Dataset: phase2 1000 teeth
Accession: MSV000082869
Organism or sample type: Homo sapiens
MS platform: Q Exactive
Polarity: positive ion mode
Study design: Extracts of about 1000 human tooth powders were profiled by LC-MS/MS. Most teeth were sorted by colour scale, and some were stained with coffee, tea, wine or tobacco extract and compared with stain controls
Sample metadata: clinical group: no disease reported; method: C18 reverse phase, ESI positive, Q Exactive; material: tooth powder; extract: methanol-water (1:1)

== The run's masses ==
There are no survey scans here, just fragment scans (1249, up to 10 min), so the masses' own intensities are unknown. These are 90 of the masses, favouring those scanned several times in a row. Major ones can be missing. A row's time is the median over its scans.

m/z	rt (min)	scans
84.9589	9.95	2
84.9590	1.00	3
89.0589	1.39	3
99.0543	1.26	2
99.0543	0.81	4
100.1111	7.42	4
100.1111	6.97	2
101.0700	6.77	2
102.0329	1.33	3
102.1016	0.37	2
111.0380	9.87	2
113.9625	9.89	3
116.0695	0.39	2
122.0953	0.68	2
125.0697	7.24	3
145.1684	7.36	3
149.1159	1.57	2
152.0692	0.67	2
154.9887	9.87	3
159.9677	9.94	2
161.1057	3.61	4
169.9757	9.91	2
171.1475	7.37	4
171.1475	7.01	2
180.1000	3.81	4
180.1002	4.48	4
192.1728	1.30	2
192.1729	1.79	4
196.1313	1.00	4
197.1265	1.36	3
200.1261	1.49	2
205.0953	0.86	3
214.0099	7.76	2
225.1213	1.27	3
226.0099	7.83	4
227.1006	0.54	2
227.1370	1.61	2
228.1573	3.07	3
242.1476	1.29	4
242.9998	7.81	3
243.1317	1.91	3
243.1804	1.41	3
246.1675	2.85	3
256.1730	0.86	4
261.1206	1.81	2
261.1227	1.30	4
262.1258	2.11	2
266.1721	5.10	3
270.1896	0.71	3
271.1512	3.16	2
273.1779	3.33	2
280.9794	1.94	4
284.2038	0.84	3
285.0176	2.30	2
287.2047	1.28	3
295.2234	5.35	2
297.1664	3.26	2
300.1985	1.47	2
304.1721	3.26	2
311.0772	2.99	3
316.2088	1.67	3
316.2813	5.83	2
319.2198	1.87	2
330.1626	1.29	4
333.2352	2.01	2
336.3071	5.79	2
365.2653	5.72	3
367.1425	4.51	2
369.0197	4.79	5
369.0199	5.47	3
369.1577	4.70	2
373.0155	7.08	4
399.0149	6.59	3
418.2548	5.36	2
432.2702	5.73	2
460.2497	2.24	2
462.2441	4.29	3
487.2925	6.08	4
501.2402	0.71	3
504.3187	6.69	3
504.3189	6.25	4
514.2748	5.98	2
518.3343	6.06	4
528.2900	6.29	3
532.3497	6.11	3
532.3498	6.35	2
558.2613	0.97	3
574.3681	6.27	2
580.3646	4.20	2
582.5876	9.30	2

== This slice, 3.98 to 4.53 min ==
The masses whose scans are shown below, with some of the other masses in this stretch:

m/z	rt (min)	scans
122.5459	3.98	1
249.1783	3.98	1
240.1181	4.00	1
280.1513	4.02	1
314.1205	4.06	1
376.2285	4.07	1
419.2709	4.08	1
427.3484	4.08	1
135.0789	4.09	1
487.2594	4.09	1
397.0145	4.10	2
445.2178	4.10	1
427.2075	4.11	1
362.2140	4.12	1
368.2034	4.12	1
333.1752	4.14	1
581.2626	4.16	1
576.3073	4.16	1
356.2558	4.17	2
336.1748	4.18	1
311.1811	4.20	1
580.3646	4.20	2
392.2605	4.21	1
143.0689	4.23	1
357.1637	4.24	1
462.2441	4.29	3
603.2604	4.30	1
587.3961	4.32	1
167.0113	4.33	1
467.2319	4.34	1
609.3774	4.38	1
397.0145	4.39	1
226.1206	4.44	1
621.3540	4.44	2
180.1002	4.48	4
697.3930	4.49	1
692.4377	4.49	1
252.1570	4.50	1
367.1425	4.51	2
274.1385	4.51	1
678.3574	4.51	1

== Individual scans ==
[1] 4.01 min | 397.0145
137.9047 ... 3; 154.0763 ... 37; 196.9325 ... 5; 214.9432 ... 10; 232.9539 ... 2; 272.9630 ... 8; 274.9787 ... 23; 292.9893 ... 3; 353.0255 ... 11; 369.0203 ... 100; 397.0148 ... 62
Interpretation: Neutral losses: CO to 369.0203, CO2 to 353.0255. Formula candidates: C19H14BrN2O3+, score 0.33. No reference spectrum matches.

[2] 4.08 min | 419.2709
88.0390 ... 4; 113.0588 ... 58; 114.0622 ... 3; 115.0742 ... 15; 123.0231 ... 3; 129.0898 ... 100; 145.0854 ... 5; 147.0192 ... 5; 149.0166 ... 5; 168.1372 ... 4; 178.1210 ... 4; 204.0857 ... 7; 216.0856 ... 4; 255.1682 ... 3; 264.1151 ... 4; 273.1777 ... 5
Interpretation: Formula candidates: C20H39N2O7+, score 0.71. Assuming C20H39N2O7+: fragment formulas: 273.1777 C13H25N2O4+, 216.0856 C9H14NO5+, 204.0857 C8H14NO5+, 178.1210 C11H16NO+, 168.1372 C10H18NO+, 145.0854 C7H13O3+, 129.0898 C7H13O2+, 115.0742 C6H11O2+, 113.0588 C6H9O2+. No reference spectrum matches.

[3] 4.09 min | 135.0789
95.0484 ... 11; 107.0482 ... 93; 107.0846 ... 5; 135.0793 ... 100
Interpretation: The ion is C9H11O+.
Peak formulas, by exact mass:
- 95.0484 C6H7O+
- 107.0482 C7H7O+
- 107.0846 C8H11+
- 135.0793 precursor

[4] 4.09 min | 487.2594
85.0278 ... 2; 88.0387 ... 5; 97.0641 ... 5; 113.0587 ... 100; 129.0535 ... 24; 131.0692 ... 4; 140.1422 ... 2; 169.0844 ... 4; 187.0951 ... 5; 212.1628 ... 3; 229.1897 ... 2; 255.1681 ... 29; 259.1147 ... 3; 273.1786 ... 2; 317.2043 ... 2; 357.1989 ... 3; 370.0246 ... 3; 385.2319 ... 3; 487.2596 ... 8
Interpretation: Likely formula C23H38N2O9 ([M+H]+, ion C23H39N2O9+).
Peak formulas, by exact mass:
- 88.0387 C3H6NO2+
- 97.0641 C6H9O+
- 113.0587 C6H9O2+
- 129.0535 C6H9O3+
- 169.0844 C9H13O3+
- 187.0951 C9H15O4+
- 255.1681 C13H23N2O3+
- 487.2596 precursor

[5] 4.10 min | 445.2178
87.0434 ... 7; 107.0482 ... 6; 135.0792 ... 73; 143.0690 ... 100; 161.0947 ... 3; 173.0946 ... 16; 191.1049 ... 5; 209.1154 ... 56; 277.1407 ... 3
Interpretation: Likely formula C25H32O7 ([M+H]+, ion C25H33O7+).
Ranked candidates for C25H32O7 [M+H]+:
- C=C(C)C(=O)OCC(O)COc1ccc(C(C)(C)c2ccc(OCC(O)CO)cc2)cc1 (in silico) (0.19)
- CC=CC(=O)OCC(O)COc1ccc(C(C)(C)c2ccc(OCC(O)CO)cc2)cc1 (in silico) (0.03)
- not listed (0.78)
Peak formulas, by exact mass:
- 87.0434 C4H7O2+
- 107.0482 C7H7O+
- 135.0792 C9H11O+
- 143.0690 C7H11O3+
- 173.0946 C12H13O+
- 191.1049 C12H15O2+
- 209.1154 C12H17O3+

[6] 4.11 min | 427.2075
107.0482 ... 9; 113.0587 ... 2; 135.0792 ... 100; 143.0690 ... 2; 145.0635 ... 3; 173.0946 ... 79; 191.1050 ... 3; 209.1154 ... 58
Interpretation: Appears at about the same time as scan 5, and together they fit one molecule, C25H32O7, as [M+H]+ there and [M+H-H2O]+ here. So this ion is probably C25H31O6+.
Peak formulas, by exact mass:
- 107.0482 C7H7O+
- 135.0792 C9H11O+
- 173.0946 C12H13O+
- 209.1154 C12H17O3+

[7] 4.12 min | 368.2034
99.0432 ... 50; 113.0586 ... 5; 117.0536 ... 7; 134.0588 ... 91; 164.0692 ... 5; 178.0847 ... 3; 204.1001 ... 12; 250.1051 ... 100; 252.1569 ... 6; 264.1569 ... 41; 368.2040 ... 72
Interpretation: Likely formula C19H29NO6 ([M+H]+, ion C19H30NO6+).
Peak formulas, by exact mass:
- 99.0432 C5H7O2+
- 113.0586 C6H9O2+
- 117.0536 C5H9O3+
- 134.0588 C8H8NO+
- 164.0692 C9H10NO2+
- 204.1001 C12H14NO2+
- 250.1051 C13H16NO4+
- 252.1569 C14H22NO3+
- 264.1569 C15H22NO3+
- 368.2040 precursor

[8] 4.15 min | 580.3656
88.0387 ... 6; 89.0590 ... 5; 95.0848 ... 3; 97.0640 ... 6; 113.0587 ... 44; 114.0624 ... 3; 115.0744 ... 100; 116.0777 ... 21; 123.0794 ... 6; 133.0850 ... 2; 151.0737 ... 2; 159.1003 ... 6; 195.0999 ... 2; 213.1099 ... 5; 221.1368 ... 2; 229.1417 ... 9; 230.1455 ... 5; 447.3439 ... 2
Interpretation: Best ion formula, uncertain: C28H54NO11+. This scan alone may not settle the call.
Peak formulas, by exact mass:
- 88.0387 C3H6NO2+
- 89.0590 C4H9O2+
- 97.0640 C6H9O+
- 113.0587 C6H9O2+
- 115.0744 C6H11O2+
- 123.0794 C8H11O+
- 159.1003 C8H15O3+
- 213.1099 C11H17O4+
- 229.1417 C12H21O4+

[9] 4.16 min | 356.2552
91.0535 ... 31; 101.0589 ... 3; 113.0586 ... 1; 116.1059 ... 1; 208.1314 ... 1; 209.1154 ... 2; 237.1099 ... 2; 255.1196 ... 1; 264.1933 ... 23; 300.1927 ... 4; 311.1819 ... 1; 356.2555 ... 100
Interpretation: Best ion formula, uncertain: C23H34NO2+. Likely class: Benzene and substituted derivatives.
Ranked candidates for C23H34NO2 [M]+:
- CC(C)(C)c1ccc(OCCOCC[N+](C)(C)Cc2ccccc2)cc1 (0.19)
- not listed (0.81)
Peak formulas, by exact mass:
- 91.0535 C7H7+
- 101.0589 C5H9O2+
- 116.1059 C6H14NO+
- 264.1933 C16H26NO2+
- 300.1927 C19H26NO2+
- 356.2555 precursor

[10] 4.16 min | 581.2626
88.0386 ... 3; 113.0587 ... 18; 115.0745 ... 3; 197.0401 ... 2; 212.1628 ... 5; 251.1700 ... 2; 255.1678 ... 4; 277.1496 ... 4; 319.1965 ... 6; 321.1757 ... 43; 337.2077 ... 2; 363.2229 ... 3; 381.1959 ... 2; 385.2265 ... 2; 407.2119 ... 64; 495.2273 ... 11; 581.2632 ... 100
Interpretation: Low-mass fragments fit 115.0745 C6H11O2+, 113.0587 C6H9O2+. No confident formula. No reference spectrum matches.

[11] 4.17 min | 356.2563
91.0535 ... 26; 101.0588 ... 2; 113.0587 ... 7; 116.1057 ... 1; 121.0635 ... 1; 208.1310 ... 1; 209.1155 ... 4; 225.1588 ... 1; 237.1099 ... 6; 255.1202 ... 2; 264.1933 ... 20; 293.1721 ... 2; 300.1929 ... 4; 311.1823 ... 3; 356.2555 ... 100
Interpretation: Best ion formula, uncertain: C23H34NO2+. This scan alone may not settle the call.
Peak formulas, by exact mass:
- 91.0535 C7H7+
- 101.0588 C5H9O2+
- 113.0587 C6H9O2+
- 116.1057 C6H14NO+
- 264.1933 C16H26NO2+
- 300.1929 C19H26NO2+
- 356.2555 precursor

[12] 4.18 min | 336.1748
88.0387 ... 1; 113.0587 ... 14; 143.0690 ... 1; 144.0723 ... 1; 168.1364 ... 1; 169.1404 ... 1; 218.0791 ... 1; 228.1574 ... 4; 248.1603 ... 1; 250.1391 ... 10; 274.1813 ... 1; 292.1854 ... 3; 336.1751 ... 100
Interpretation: Best ion formula, uncertain: C16H27NNaO5+.
Peak formulas, by exact mass:
- 88.0387 C3H6NO2+
- 113.0587 C6H9O2+
- 143.0690 C7H11O3+
- 168.1364 C10H18NO+
- 228.1574 C12H22NO3+
- 248.1603 C13H23NNaO2+
- 250.1391 C12H21NNaO3+
- 292.1854 C15H27NNaO3+
- 336.1751 precursor

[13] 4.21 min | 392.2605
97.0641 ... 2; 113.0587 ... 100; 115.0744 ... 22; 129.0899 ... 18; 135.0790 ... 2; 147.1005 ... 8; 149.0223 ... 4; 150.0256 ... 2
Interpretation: The ion is C19H38NO7+. This scan alone may not settle the call.
Peak formulas, by exact mass:
- 113.0587 C6H9O2+
- 115.0744 C6H11O2+
- 129.0899 C7H13O2+
- 147.1005 C7H15O3+

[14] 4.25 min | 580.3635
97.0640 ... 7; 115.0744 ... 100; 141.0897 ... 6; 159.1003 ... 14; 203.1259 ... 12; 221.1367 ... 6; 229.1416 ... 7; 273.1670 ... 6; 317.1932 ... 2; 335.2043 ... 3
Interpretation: Best ion formula, uncertain: C28H54NO11+.
Peak formulas, by exact mass:
- 97.0640 C6H9O+
- 115.0744 C6H11O2+
- 141.0897 C8H13O2+
- 159.1003 C8H15O3+
- 203.1259 C10H19O4+
- 221.1367 C10H21O5+
- 229.1416 C12H21O4+
- 273.1670 C14H25O5+

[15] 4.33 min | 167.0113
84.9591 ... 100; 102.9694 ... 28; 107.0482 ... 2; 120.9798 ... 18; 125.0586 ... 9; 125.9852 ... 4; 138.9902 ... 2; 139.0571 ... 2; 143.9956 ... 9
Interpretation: Reads as inorganic or metal-containing ion.

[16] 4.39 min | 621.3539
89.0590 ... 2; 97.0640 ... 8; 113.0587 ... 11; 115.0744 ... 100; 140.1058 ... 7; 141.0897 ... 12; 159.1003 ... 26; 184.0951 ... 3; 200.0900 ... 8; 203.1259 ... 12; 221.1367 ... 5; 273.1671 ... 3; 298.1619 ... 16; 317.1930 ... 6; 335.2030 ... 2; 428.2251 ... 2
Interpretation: Low-mass fragments fit 159.1003 C8H15O3+, 141.0897 C8H13O2+, 140.1058 C8H14NO+, 115.0744 C6H11O2+, 113.0587 C6H9O2+, 97.0640 C6H9O+. Formula candidates: C29H53N2O12+, score 0.37. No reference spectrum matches.

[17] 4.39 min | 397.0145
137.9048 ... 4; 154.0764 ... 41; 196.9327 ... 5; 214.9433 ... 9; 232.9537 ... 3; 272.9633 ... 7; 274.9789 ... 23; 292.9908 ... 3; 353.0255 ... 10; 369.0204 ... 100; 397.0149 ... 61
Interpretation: Neutral losses: CO to 369.0204, CO2 to 353.0255. Formula candidates: C19H14BrN2O3+, score 0.10. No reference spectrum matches.

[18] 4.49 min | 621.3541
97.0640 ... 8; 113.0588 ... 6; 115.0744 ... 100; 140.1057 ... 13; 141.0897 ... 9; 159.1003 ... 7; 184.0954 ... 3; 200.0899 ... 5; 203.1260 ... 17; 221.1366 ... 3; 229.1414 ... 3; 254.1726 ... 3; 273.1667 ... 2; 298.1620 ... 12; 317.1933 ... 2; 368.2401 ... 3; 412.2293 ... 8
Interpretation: Low-mass fragments fit 159.1003 C8H15O3+, 141.0897 C8H13O2+, 140.1057 C8H14NO+, 115.0744 C6H11O2+, 113.0588 C6H9O2+, 97.0640 C6H9O+. Formula candidates: C29H53N2O12+, score 0.33. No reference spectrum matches.

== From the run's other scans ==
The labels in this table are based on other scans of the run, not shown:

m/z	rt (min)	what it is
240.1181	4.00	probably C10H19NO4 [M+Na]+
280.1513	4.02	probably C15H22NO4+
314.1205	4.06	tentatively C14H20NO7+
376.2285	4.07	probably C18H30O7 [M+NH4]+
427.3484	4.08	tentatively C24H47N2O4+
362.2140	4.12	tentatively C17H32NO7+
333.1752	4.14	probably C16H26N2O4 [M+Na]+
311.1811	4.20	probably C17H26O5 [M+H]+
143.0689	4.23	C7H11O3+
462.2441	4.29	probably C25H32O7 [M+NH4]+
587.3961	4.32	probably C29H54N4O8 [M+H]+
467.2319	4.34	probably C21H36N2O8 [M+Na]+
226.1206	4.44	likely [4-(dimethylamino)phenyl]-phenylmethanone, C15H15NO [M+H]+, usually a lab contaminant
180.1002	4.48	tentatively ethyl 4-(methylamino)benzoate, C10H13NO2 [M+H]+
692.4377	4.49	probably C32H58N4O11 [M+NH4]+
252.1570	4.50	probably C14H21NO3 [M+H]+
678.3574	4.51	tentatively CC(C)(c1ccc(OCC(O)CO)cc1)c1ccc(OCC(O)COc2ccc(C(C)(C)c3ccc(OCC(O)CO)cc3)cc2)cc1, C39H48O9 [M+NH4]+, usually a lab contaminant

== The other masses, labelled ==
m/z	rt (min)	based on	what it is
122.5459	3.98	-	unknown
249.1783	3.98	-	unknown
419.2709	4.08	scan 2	unknown
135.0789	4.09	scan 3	C9H11O+
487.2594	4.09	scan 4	probably C23H38N2O9 [M+H]+
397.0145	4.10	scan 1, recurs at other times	unknown (perhaps background, or a peak's tail)
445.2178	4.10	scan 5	probably C25H32O7 [M+H]+
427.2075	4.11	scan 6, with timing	probably [M+H-H2O]+ of the molecule that gives 445.2178 (C25H32O7)
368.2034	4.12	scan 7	probably C19H29NO6 [M+H]+
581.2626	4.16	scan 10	unknown
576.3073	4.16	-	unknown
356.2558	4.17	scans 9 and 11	tentatively C23H34NO2+
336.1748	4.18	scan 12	tentatively C16H27NNaO5+
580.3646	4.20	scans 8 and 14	tentatively C28H54NO11+
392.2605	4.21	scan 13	probably C19H38NO7+
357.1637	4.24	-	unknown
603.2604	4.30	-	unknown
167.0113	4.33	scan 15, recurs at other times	probably an inorganic or metal-containing ion (perhaps background, or a peak's tail)
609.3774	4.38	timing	probably [M+Na]+ of the molecule that gives 587.3961 (C29H54N4O8)
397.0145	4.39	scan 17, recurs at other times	unknown (perhaps background, or a peak's tail)
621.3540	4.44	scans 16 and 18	unknown
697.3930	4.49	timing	probably [M+Na]+ of the molecule that gives 692.4377 (C32H58N4O11)
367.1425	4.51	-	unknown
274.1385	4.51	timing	probably [M+Na]+ of the molecule that gives 252.1570 (C14H21NO3)

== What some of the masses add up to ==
- At 4.10 min, 2 masses probably come from one molecule, C25H32O7: 445.2178 [M+H]+ and 427.2075 [M+H-H2O]+.
- At 4.32 min, 2 masses probably come from one molecule, C29H54N4O8: 587.3961 [M+H]+ and 609.3774 [M+Na]+.
- At 4.49 min, 2 masses probably come from one molecule, C32H58N4O11: 692.4377 [M+NH4]+ and 697.3930 [M+Na]+.
- At 4.50 min, 2 masses probably come from one molecule, C14H21NO3: 252.1570 [M+H]+ and 274.1385 [M+Na]+.